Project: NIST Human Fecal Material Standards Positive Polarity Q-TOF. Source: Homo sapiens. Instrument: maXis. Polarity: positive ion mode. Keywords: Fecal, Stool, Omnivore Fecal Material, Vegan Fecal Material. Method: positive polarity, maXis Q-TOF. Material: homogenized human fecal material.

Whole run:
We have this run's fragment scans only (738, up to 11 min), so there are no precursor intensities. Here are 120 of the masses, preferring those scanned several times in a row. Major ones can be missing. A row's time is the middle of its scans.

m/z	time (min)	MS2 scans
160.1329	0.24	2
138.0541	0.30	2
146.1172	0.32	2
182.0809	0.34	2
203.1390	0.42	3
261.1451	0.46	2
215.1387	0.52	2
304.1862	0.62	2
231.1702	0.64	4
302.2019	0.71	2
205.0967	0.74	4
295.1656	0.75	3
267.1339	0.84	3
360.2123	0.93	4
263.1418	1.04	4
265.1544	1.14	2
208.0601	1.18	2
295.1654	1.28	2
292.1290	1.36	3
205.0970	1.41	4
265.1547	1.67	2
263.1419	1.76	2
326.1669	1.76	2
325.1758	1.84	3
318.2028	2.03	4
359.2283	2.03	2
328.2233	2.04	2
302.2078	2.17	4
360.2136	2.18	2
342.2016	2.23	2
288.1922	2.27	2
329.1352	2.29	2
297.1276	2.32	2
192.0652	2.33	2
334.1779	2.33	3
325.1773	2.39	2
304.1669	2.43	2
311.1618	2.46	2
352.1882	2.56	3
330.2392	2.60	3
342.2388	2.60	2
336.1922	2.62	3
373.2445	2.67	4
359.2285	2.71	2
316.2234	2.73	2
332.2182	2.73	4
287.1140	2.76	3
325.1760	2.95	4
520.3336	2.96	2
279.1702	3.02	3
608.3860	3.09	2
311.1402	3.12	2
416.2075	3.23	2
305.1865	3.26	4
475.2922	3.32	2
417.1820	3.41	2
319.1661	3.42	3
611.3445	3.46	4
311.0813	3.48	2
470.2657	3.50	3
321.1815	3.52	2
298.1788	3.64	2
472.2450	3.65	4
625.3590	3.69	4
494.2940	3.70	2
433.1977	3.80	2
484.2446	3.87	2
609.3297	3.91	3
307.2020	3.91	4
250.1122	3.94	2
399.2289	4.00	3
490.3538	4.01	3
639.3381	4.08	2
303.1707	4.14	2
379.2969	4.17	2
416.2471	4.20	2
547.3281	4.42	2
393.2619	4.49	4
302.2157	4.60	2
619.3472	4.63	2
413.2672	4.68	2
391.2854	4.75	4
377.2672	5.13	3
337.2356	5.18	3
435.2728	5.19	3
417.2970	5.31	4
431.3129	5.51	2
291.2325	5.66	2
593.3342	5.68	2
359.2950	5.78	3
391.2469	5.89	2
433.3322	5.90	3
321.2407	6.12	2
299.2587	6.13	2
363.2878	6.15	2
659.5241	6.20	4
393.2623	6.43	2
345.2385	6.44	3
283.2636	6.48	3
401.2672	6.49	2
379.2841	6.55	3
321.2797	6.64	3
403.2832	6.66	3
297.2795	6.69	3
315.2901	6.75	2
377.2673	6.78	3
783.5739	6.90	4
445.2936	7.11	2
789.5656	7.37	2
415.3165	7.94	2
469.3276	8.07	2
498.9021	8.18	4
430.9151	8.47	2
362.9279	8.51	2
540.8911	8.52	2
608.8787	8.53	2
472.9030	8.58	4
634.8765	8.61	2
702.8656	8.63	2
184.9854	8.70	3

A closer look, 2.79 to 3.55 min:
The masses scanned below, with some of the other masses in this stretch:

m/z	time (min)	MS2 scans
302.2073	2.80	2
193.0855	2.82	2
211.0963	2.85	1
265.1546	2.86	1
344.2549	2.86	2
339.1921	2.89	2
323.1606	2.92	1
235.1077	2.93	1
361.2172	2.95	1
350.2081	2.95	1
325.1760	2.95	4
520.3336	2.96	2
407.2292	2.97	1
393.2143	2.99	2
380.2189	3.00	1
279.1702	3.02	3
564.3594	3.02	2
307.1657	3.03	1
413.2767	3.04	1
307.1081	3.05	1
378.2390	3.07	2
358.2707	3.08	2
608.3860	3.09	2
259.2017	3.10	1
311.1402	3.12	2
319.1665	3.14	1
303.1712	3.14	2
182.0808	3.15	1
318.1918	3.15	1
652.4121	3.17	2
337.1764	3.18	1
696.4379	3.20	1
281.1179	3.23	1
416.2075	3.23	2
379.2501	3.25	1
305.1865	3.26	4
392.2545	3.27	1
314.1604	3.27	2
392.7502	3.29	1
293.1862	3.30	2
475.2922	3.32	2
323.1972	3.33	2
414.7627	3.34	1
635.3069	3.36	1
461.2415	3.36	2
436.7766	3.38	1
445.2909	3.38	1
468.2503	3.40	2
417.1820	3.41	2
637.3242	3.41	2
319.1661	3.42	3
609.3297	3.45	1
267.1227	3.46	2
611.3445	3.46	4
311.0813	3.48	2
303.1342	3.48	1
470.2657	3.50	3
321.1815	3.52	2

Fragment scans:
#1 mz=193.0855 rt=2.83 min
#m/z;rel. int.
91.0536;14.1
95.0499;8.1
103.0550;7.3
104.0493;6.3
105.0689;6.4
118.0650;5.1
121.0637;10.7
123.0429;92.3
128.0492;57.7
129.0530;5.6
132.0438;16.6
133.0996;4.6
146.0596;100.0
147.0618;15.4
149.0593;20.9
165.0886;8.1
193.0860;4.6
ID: Best ion formula, uncertain: C11H13O3+. Another ion of the same compound would help confirm this. Some main peaks are unassigned, so the spectrum may be mixed.

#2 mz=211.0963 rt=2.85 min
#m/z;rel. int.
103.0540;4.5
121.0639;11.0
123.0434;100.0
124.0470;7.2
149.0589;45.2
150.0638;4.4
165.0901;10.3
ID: Tentatively O=C(O)CCCCc1cc(O)cc(O)c1 (C11H14O4, [M+H]+). Estimated probability 0.59.
Structure candidates for C11H14O4 [M+H]+, most likely first: O=C(O)CCCCc1cc(O)cc(O)c1: 0.59; 5-34DiHydroxyPhenylValeric acid, O=C(O)CCCCc1ccc(O)c(O)c1: 0.06; none of these: 0.35
Fragment ions: 165.0901: C10H13O2+ loss of CH2O2; 149.0589: C9H9O2+ loss of C2H6O2; 123.0434: C7H7O2+ loss of C4H8O2; 121.0639: C8H9O+ loss of C3H6O3; 103.0540: C8H7+

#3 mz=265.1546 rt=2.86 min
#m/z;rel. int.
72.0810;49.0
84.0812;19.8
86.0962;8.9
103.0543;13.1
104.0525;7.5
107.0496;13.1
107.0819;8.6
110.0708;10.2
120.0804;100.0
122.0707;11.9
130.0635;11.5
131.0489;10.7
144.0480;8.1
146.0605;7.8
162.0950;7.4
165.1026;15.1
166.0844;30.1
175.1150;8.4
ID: Tentatively Valylphenylalanine, CC(C)C(N)C(=O)NC(Cc1ccccc1)C(=O)O or a related isomer (C14H20N2O3, [M+H]+). Estimated probability 0.56.
Structure candidates for C14H20N2O3 [M+H]+, most likely first: Valylphenylalanine, CC(C)C(N)C(=O)NC(Cc1ccccc1)C(=O)O: 0.42; Phenamide, CC(C)(N)CC(=O)NC(Cc1ccccc1)C(=O)O: 0.03; none of these: 0.55
Fragment ions: 165.1026: C9H13N2O+; 146.0605: C9H8NO+; 131.0489: C9H7O+; 107.0819: C3H11N2O2+; 107.0496: C7H7O+; 103.0543: C8H7+; 86.0962: C5H12N+; 84.0812: C5H10N+; 72.0810: C4H10N+

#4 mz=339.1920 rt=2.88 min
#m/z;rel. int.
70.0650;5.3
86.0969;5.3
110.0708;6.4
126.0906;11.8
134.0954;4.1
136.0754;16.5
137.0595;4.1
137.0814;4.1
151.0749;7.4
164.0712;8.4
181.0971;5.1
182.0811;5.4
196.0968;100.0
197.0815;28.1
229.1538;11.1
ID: Low-mass fragments fit 86.0969 C5H12N+, 70.0650 C4H8N+.

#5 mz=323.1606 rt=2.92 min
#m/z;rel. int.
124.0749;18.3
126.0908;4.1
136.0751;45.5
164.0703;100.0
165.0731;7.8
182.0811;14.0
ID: Best ion formula, uncertain: C16H23N2O5+. Estimated probability 0.51.
Fragment ions: 182.0811: C9H12NO3+; 164.0703: C9H10NO2+; 136.0751: C8H10NO+; 126.0908: C7H12NO+; 124.0749: C7H10NO+

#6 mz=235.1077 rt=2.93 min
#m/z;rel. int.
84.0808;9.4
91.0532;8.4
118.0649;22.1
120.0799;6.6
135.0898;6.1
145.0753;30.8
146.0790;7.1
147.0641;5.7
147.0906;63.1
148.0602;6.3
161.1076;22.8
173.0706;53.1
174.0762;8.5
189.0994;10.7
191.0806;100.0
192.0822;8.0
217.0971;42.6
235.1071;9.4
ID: Tentatively 4-(2-hydroxyethyl)-6,7-dimethyl-1H-quinoxaline-2,3-dione, Cc1cc2[nH]c(=O)c(=O)n(CCO)c2cc1C (C12H14N2O3, [M+H]+). Estimated probability 0.57.
Structure candidates for C12H14N2O3 [M+H]+, most likely first: 4-(2-hydroxyethyl)-6,7-dimethyl-1H-quinoxaline-2,3-dione, Cc1cc2[nH]c(=O)c(=O)n(CCO)c2cc1C: 0.57; none of these: 0.43
Fragment ions: 235.1071: C12H15N2O3+ (precursor); 217.0971: C12H13N2O2+ loss of H2O; 191.0806: C10H11N2O2+ loss of C2H4O; 173.0706: C10H9N2O+ loss of C2H6O2; 161.1076: C10H13N2+ loss of C2H2O3; 147.0906: C9H11N2+ loss of C3H4O3; 145.0753: C9H9N2+ loss of C3H6O3; 118.0649: C8H8N+; 91.0532: C7H7+; 84.0808: C5H10N+

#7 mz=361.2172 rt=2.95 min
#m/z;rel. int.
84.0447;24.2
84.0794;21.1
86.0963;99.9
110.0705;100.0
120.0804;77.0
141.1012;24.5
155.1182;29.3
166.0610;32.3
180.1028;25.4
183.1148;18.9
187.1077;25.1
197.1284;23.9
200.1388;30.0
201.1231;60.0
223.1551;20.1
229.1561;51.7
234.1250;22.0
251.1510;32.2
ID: Low-mass fragments fit 155.1182 C8H15N2O+, 110.0705 C5H8N3+, 86.0963 C5H12N+, 84.0447 C4H6NO+.

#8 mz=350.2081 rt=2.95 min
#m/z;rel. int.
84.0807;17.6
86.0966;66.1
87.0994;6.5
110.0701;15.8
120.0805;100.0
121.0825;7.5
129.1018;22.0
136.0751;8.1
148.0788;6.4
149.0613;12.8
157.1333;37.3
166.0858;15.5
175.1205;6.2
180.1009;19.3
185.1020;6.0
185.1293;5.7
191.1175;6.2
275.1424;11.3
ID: Tentatively Ala-Leu-Phe, CC(C)CC(NC(=O)C(C)N)C(=O)NC(Cc1ccccc1)C(=O)O or a related isomer (C18H27N3O4, [M+H]+). Estimated probability 0.52.
Structure candidates for C18H27N3O4 [M+H]+, most likely first: Ala-Leu-Phe, CC(C)CC(NC(=O)C(C)N)C(=O)NC(Cc1ccccc1)C(=O)O: 0.04; Leu-Ala-Phe, CC(C)CC(N)C(=O)NC(C)C(=O)NC(Cc1ccccc1)C(=O)O: 0.04; Ala-Phe-Leu, CC(C)CC(NC(=O)C(Cc1ccccc1)NC(=O)C(C)N)C(=O)O: 0.03; none of these: 0.89
Fragment ions: 191.1175: C11H15N2O+; 180.1009: C10H14NO2+; 166.0858: C9H12NO2+; 157.1333: C8H17N2O+; 136.0751: C8H10NO+; 129.1018: C6H13N2O+; 110.0701: C5H8N3+; 86.0966: C5H12N+; 84.0807: C5H10N+

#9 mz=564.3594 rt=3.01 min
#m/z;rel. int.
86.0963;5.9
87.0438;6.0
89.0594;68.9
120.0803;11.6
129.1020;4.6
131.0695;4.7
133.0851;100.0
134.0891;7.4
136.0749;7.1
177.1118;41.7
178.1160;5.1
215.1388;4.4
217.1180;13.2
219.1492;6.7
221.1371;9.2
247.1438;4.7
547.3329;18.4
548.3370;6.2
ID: Composition C24H54NO13+; not identified further. Estimated probability 1.00. Class: Organooxygen compounds.
Fragment ions: 547.3329: C24H51O13+ loss of NH3; 221.1371: C10H21O5+; 177.1118: C8H17O4+; 133.0851: C6H13O3+; 131.0695: C6H11O3+; 89.0594: C4H9O2+; 87.0438: C4H7O2+

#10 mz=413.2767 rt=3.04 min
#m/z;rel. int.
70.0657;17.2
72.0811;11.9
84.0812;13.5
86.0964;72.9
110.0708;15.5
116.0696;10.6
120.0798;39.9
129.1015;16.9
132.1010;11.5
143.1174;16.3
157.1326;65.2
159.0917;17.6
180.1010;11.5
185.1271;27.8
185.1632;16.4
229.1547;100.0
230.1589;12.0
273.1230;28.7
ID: Ion C20H37N4O5+, likely [M+H]+ of C20H36N4O5; structure open. Estimated probability 0.96.
Fragment ions: 229.1547: C11H21N2O3+; 185.1632: C10H21N2O+; 185.1271: C9H17N2O2+; 180.1010: C10H14NO2+; 159.0917: C10H11N2+; 157.1326: C8H17N2O+; 143.1174: C7H15N2O+; 132.1010: C6H14NO2+; 129.1015: C6H13N2O+; 116.0696: C5H10NO2+; 110.0708: C5H8N3+; 86.0964: C5H12N+; 84.0812: C5H10N+; 72.0811: C4H10N+; 70.0657: C4H8N+

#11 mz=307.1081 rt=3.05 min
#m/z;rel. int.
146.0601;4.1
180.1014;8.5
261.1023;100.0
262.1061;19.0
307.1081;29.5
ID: Ion C18H15N2O3+, likely [M+H]+ of C18H14N2O3; structure open. Estimated probability 0.92.
Fragment ions: 307.1081: C18H15N2O3+ (precursor); 261.1023: C17H13N2O+ loss of CH2O2; 146.0601: C9H8NO+

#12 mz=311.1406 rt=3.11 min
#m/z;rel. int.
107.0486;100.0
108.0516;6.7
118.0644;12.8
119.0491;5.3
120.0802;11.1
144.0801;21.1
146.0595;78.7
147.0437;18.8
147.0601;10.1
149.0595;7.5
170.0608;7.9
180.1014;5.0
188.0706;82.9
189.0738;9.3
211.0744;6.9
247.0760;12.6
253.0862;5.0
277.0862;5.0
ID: Tentatively O=C(O)C(Cc1c[nH]c2ccccc12)NCc1ccc(O)cc1 or a related isomer (C18H18N2O3, [M+H]+). Estimated probability 0.50.
Structure candidates for C18H18N2O3 [M+H]+, most likely first: O=C(O)C(Cc1c[nH]c2ccccc12)NCc1ccc(O)cc1: 0.09; O=C(O)C(Cc1c[nH]c2ccccc12)NCc1ccccc1O: 0.09; none of these: 0.82
Fragment ions: 253.0862: C16H13O3+ loss of C2H6N2; 247.0760: C17H11O2+; 211.0744: C14H11O2+; 188.0706: C11H10NO2+; 180.1014: C10H14NO2+; 149.0595: C9H9O2+; 147.0437: C9H7O2+; 146.0595: C9H8NO+; 144.0801: C10H10N+; 119.0491: C8H7O+; 118.0644: C8H8N+; 107.0486: C7H7O+

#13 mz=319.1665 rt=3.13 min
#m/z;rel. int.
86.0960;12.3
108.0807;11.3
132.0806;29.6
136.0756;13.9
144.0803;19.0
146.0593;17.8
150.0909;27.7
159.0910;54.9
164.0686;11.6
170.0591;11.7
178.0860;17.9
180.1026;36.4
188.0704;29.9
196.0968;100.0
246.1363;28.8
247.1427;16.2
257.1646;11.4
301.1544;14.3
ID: Best ion formula, uncertain: C17H23N2O4+. Estimated probability 0.57.
Structure candidates for C17H22N2O4 [M+H]+, most likely first: COC(=O)C(Cc1c[nH]c2ccccc12)NC(=O)OC(C)(C)C: 0.14; 2-(6-hydroxyhexanoylamino)-3-(1H-indol-3-yl)propanoic acid, O=C(CCCCCO)NC(Cc1c[nH]c2ccccc12)C(=O)O: 0.09; COC(=O)C(N)Cc1cn(C(=O)OC(C)(C)C)c2ccccc12: 0.04; none of these: 0.73
Fragment ions: 301.1544: C17H21N2O3+ loss of H2O; 257.1646: C16H21N2O+ loss of CH2O3; 247.1427: C14H19N2O2+ loss of C3H4O2; 246.1363: C14H18N2O2+•; 196.0968: C10H14NO3+; 188.0704: C11H10NO2+; 178.0860: C10H12NO2+; 170.0591: C11H8NO+; 159.0910: C10H11N2+; 150.0909: C9H12NO+; 146.0593: C9H8NO+; 144.0803: C10H10N+; 136.0756: C8H10NO+; 132.0806: C9H10N+; 108.0807: C7H10N+; 86.0960: C5H12N+

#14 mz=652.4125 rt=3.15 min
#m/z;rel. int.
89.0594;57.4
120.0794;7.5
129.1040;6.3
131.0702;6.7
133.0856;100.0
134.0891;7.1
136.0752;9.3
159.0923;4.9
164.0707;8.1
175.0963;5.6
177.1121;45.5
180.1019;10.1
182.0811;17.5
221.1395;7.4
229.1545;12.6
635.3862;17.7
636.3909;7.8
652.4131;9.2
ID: Likely HO-PEG14-OH, OCCOCCOCCOCCOCCOCCOCCOCCOCCOCCOCCOCCOCCOCCO (C28H58O15, [M+NH4]+). Estimated probability 0.82. Class: Organooxygen compounds.
Structure candidates for C28H58O15 [M+NH4]+, most likely first: HO-PEG14-OH, OCCOCCOCCOCCOCCOCCOCCOCCOCCOCCOCCOCCOCCOCCO: 0.82; none of these: 0.18
Fragment ions: 652.4131: C28H62NO15+ (precursor); 635.3862: C28H59O15+ loss of NH3; 182.0811: C9H12NO3+; 180.1019: C10H14NO2+; 177.1121: C8H17O4+ (piece *CCOCCOCCOCCO); 175.0963: C8H15O4+; 164.0707: C9H10NO2+; 133.0856: C6H13O3+ (piece *CCOCCOCCO); 131.0702: C6H11O3+; 89.0594: C4H9O2+ (piece *CCOCCO)

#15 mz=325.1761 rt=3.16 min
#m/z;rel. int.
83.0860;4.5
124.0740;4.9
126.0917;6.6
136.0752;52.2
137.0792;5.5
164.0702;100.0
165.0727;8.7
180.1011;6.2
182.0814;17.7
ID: Best ion formula, uncertain: C16H25N2O5+. This spectrum alone may not be enough to confirm it. Estimated probability 0.72.
Fragment ions: 182.0814: C9H12NO3+; 180.1011: C10H14NO2+; 164.0702: C9H10NO2+; 136.0752: C8H10NO+; 126.0917: C7H12NO+; 83.0860: C6H11+

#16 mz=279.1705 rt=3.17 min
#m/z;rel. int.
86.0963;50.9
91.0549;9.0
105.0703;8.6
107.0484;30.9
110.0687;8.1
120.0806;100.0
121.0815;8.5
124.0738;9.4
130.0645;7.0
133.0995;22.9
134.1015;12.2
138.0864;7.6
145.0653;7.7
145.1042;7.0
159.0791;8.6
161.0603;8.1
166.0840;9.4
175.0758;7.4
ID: Tentatively H-Leu-Phe-OH, CC(C)CC(N)C(=O)NC(Cc1ccccc1)C(=O)O or a related isomer (C15H22N2O3, [M+H]+). Estimated probability 0.56. Class: Carboxylic acids and derivatives.
Structure candidates for C15H22N2O3 [M+H]+, most likely first: H-Leu-Phe-OH, CC(C)CC(N)C(=O)NC(Cc1ccccc1)C(=O)O: 0.09; H-Ile-Phe, CCC(C)C(N)C(=O)NC(Cc1ccccc1)C(=O)O: 0.08; none of these: 0.83
Fragment ions: 175.0758: C11H11O2+; 159.0791: C11H11O+; 145.0653: C10H9O+; 130.0645: C9H8N+; 107.0484: C7H7O+; 105.0703: C8H9+; 91.0549: C7H7+; 86.0963: C5H12N+

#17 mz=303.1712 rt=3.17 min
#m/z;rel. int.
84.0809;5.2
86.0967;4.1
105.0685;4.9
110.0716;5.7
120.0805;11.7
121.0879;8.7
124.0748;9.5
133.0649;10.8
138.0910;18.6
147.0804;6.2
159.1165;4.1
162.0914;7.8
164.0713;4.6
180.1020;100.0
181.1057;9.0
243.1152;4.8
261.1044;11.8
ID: Candidate ion formulas, none certain: C17H23N2O3+ 0.52. If right, neutral C17H22N2O3, [M+H]+. If C17H23N2O3+: fragments: 180.1020 C10H14NO2+, 162.0914 C10H12NO+, 159.1165 C12H15+, 147.0804 C10H11O+, 138.0910 C8H12NO+, 133.0649 C9H9O+, 124.0748 C7H10NO+, 86.0967 C5H12N+, 84.0809 C5H10N+.

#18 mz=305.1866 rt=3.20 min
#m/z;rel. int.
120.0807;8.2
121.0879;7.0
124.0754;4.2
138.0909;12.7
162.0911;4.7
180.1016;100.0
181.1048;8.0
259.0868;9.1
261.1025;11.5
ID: Composition C17H25N2O3+; not identified further. This scan alone may not settle the call. Estimated probability 0.92.
Fragment ions: 180.1016: C10H14NO2+; 162.0911: C10H12NO+; 138.0909: C8H12NO+; 124.0754: C7H10NO+

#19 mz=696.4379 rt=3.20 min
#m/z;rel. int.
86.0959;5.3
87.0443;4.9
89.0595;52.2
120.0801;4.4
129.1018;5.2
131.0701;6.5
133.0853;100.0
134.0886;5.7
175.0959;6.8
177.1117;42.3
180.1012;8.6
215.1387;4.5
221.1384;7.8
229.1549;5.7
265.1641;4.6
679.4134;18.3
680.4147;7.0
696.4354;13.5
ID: Composition C30H66NO16+; not identified further. Estimated probability 0.99. Class: Organooxygen compounds.
Fragment ions: 696.4354: C30H66NO16+ (precursor); 265.1641: C12H25O6+; 221.1384: C10H21O5+; 180.1012: C10H14NO2+; 177.1117: C8H17O4+; 175.0959: C8H15O4+; 133.0853: C6H13O3+; 131.0701: C6H11O3+; 89.0595: C4H9O2+; 87.0443: C4H7O2+

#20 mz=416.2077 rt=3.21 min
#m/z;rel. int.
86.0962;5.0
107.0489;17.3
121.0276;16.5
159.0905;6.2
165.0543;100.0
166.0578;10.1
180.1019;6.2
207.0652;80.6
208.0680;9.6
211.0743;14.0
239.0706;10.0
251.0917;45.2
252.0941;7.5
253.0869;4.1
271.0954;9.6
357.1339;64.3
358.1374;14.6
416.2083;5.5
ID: Best ion formula, uncertain: C23H30NO6+. Estimated probability 0.55.
Fragment ions: 416.2083: C23H30NO6+ (precursor); 357.1339: C20H21O6+ loss of C3H9N; 271.0954: C16H15O4+; 251.0917: C13H15O5+; 239.0706: C15H11O3+; 211.0743: C14H11O2+; 207.0652: C11H11O4+; 180.1019: C10H14NO2+; 165.0543: C9H9O3+; 121.0276: C7H5O2+; 107.0489: C7H7O+; 86.0962: C5H12N+

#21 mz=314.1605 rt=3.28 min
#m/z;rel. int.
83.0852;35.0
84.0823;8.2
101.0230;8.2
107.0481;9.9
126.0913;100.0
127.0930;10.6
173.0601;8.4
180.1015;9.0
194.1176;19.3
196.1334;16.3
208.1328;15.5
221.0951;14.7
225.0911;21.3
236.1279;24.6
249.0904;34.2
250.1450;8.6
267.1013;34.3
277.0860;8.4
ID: Low-mass fragments fit 126.0913 C7H12NO+, 101.0230 C4H5O3+, 83.0852 C6H11+.

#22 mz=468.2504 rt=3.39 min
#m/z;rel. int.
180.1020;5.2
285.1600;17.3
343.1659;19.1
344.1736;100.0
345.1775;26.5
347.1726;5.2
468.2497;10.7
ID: Candidate ion formulas, none certain: C26H34N3O5+ 0.39.

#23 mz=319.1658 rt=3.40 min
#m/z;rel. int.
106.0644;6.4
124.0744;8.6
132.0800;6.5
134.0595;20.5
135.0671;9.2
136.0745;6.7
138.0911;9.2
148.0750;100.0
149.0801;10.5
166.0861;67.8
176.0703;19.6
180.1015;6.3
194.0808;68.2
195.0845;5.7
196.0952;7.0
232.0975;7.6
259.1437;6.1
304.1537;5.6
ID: Ion C17H23N2O4+, likely [M+H]+ of C17H22N2O4; structure open. Estimated probability 0.86.
Fragment ions: 259.1437: C15H19N2O2+ loss of C2H4O2; 232.0975: C13H14NO3+ loss of C4H9NO; 196.0952: C10H14NO3+; 194.0808: C10H12NO3+; 180.1015: C10H14NO2+; 176.0703: C10H10NO2+; 166.0861: C9H12NO2+; 148.0750: C9H10NO+; 138.0911: C8H12NO+; 136.0745: C8H10NO+; 134.0595: C8H8NO+; 132.0800: C9H10N+; 124.0744: C7H10NO+; 106.0644: C7H8N+

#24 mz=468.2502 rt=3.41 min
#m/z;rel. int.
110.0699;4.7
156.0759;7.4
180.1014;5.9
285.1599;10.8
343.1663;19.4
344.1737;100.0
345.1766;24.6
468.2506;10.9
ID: Composition C26H34N3O5+; not identified further. Possibly formed in the source. Estimated probability 0.94.
Fragment ions: 468.2506: C26H34N3O5+ (precursor); 285.1599: C17H21N2O2+; 180.1014: C10H14NO2+; 156.0759: C6H10N3O2+; 110.0699: C5H8N3+

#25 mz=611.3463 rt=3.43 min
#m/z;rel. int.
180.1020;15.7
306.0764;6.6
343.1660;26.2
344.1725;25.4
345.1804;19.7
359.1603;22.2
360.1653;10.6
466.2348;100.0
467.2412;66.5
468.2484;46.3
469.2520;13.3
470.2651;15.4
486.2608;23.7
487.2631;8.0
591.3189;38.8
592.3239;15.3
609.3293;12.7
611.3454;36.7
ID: Ion C33H47N4O7+, likely [M+H]+ of C33H46N4O7; structure open. Estimated probability 0.90. Class: Tetrapyrroles and derivatives. This scan alone may not settle the call.
Structure candidates for C33H46N4O7 [M+H]+, most likely first: CCC1C(C=C2NC(Cc3[nH]c(CC4NC(=O)C(C(C)O)=C4C)c(C)c3CCC(=O)O)=C(CCC(=O)O)C2C)NC(=O)C1C: 0.06; CC=C1C(O)NC(Cc2[nH]c(C=c3[nH]c(=C(O)C4NC(=O)C(C)C4CC)c(C)c3CCC(=O)O)c(CCC(=O)O)c2C)C1C: 0.05; none of these: 0.89
Fragment ions: 611.3454: C33H47N4O7+ (precursor); 468.2484: C26H34N3O5+; 467.2412: C28H35O6+; 359.1603: C19H23N2O5+; 345.1804: C19H25N2O4+; 306.0764: C18H12NO4+; 180.1020: C10H14NO2+

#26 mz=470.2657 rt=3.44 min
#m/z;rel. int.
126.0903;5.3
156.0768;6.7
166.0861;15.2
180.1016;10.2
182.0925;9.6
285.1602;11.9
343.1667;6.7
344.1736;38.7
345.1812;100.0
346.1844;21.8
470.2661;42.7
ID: Candidate ion formulas, none certain: C26H36N3O5+ 0.19.

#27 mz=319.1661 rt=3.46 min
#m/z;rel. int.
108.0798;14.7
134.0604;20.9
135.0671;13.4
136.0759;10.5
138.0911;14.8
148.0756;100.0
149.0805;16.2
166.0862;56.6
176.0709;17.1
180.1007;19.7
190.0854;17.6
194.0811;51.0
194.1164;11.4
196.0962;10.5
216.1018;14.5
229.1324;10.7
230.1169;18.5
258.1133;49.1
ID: Ion C17H23N2O4+, likely [M+H]+ of C17H22N2O4; structure open. This scan alone may not settle the call. Estimated probability 0.81.
Fragment ions: 230.1169: C14H16NO2+ loss of C3H7NO2; 229.1324: C14H17N2O+ loss of C3H6O3; 216.1018: C13H14NO2+; 196.0962: C10H14NO3+; 194.1164: C11H16NO2+; 194.0811: C10H12NO3+; 190.0854: C11H12NO2+; 180.1007: C10H14NO2+; 176.0709: C10H10NO2+; 166.0862: C9H12NO2+; 148.0756: C9H10NO+; 138.0911: C8H12NO+; 136.0759: C8H10NO+; 135.0671: C8H9NO+•; 134.0604: C8H8NO+; 108.0798: C7H10N+

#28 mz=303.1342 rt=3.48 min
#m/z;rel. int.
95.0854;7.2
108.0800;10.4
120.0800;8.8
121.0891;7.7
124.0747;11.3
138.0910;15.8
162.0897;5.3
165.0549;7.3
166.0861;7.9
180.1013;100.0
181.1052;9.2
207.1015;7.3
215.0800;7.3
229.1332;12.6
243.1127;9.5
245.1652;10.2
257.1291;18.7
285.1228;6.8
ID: Ion C16H19N2O4+, likely [M+H]+ of C16H18N2O4; structure open. Estimated probability 0.92.
Fragment ions: 285.1228: C16H17N2O3+ loss of H2O; 257.1291: C15H17N2O2+ loss of CH2O2; 243.1127: C14H15N2O2+ loss of C2H4O2; 229.1332: C14H17N2O+ loss of C2H2O3; 215.0800: C12H11N2O2+ loss of C4H8O2; 207.1015: C12H15O3+ loss of C4H4N2O; 180.1013: C10H14NO2+; 166.0861: C9H12NO2+; 165.0549: C9H9O3+; 138.0910: C8H12NO+; 124.0747: C7H10NO+; 108.0800: C7H10N+; 95.0854: C7H11+

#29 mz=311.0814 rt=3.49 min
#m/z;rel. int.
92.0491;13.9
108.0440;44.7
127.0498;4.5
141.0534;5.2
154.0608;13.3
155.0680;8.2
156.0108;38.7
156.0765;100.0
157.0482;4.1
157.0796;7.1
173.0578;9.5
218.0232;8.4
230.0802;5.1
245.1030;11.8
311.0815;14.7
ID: Likely Sulfadimethoxine, COc1cc(NS(=O)(=O)c2ccc(N)cc2)nc(OC)n1 (C12H14N4O4S, [M+H]+). Estimated probability 0.79. Class: Benzene and substituted derivatives.
Structure candidates for C12H14N4O4S [M+H]+, most likely first: Sulfadimethoxine, COc1cc(NS(=O)(=O)c2ccc(N)cc2)nc(OC)n1: 0.79; sulphamoprine, COc1cc(OC)nc(NS(=O)(=O)c2ccc(N)cc2)n1: 0.09; Sulfadoxine, COc1ncnc(NS(=O)(=O)c2ccc(N)cc2)c1OC: 0.05; none of these: 0.07
Fragment ions: 311.0815: C12H15N4O4S+ (precursor); 245.1030: C12H13N4O2+ loss of H2O2S; 218.0232: C6H8N3O4S+ (piece *S(=O)(=O)Nc1cc(OC)nc(OC)n1); 157.0482: C7H9O4+; 156.0765: C6H10N3O2+ (piece *Nc1cc(OC)nc(OC)n1); 156.0108: C6H6NO2S+ (piece *S(=O)(=O)c1ccc(N)cc1); 154.0608: C6H8N3O2+ (piece *Nc1cc(OC)nc(OC)n1); 141.0534: C7H9O3+; 127.0498: C5H7N2O2+; 108.0440: C6H6NO+; 92.0491: C6H6N+ (piece *c1ccc(N)cc1)

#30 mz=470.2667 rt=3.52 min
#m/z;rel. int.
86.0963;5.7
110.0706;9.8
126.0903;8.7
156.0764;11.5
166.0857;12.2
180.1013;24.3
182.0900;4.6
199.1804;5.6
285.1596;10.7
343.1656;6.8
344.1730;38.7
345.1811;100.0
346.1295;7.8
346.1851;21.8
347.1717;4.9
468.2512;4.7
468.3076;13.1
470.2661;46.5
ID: Low-mass fragments fit 110.0706 C5H8N3+, 86.0963 C5H12N+.

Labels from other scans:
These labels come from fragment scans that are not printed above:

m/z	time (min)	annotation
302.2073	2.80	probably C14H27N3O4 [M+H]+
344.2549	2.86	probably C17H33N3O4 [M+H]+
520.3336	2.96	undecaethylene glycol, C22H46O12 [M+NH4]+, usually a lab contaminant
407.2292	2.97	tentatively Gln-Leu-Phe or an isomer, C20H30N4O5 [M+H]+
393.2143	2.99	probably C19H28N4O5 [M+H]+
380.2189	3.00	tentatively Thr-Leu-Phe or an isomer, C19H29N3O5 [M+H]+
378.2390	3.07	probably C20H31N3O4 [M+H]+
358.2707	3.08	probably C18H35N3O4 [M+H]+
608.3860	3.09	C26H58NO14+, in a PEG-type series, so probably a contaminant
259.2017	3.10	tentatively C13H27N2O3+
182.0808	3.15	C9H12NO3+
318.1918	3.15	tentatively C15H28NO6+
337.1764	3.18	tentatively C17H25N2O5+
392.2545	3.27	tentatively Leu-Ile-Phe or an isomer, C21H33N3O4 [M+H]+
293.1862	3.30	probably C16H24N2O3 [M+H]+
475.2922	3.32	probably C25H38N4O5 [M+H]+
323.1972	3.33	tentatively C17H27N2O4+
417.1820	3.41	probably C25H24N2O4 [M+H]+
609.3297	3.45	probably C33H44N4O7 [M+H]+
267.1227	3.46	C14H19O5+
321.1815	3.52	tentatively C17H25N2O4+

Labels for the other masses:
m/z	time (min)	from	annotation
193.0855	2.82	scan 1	tentatively C11H13O3+ (the spectrum may be mixed)
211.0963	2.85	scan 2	tentatively O=C(O)CCCCc1cc(O)cc(O)c1, C11H14O4 [M+H]+
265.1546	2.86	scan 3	tentatively Valylphenylalanine or an isomer, C14H20N2O3 [M+H]+
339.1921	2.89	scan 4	no label
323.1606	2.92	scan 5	tentatively C16H23N2O5+
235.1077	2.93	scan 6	tentatively 4-(2-hydroxyethyl)-6,7-dimethyl-1H-quinoxaline-2,3-dione, C12H14N2O3 [M+H]+
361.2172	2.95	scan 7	no label
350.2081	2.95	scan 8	tentatively Ala-Leu-Phe or an isomer, C18H27N3O4 [M+H]+
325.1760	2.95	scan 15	tentatively C16H25N2O5+
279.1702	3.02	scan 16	tentatively H-Leu-Phe-OH or an isomer, C15H22N2O3 [M+H]+
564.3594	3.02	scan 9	C24H54NO13+, in a PEG-type series, so probably a contaminant
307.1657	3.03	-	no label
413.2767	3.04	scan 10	probably C20H36N4O5 [M+H]+
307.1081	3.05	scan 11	probably C18H14N2O3 [M+H]+
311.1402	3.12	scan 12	tentatively O=C(O)C(Cc1c[nH]c2ccccc12)NCc1ccc(O)cc1 or an isomer, C18H18N2O3 [M+H]+
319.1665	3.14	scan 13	tentatively C17H23N2O4+
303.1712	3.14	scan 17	no label
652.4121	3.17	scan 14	likely HO-PEG14-OH, C28H58O15 [M+NH4]+, usually a lab contaminant
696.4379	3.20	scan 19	C30H66NO16+, in a PEG-type series, so probably a contaminant
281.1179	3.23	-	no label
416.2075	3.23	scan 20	tentatively C23H30NO6+
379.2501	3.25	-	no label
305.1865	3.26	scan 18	probably C17H25N2O3+
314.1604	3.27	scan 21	no label
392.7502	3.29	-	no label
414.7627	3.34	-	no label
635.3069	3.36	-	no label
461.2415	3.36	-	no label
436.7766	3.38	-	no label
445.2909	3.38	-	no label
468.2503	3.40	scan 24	probably C26H34N3O5+
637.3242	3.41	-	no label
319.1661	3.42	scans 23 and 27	probably C17H22N2O4 [M+H]+
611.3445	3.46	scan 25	probably C33H46N4O7 [M+H]+
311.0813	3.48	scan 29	likely Sulfadimethoxine, C12H14N4O4S [M+H]+, often an added standard
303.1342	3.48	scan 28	probably C16H18N2O4 [M+H]+
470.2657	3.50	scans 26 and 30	no label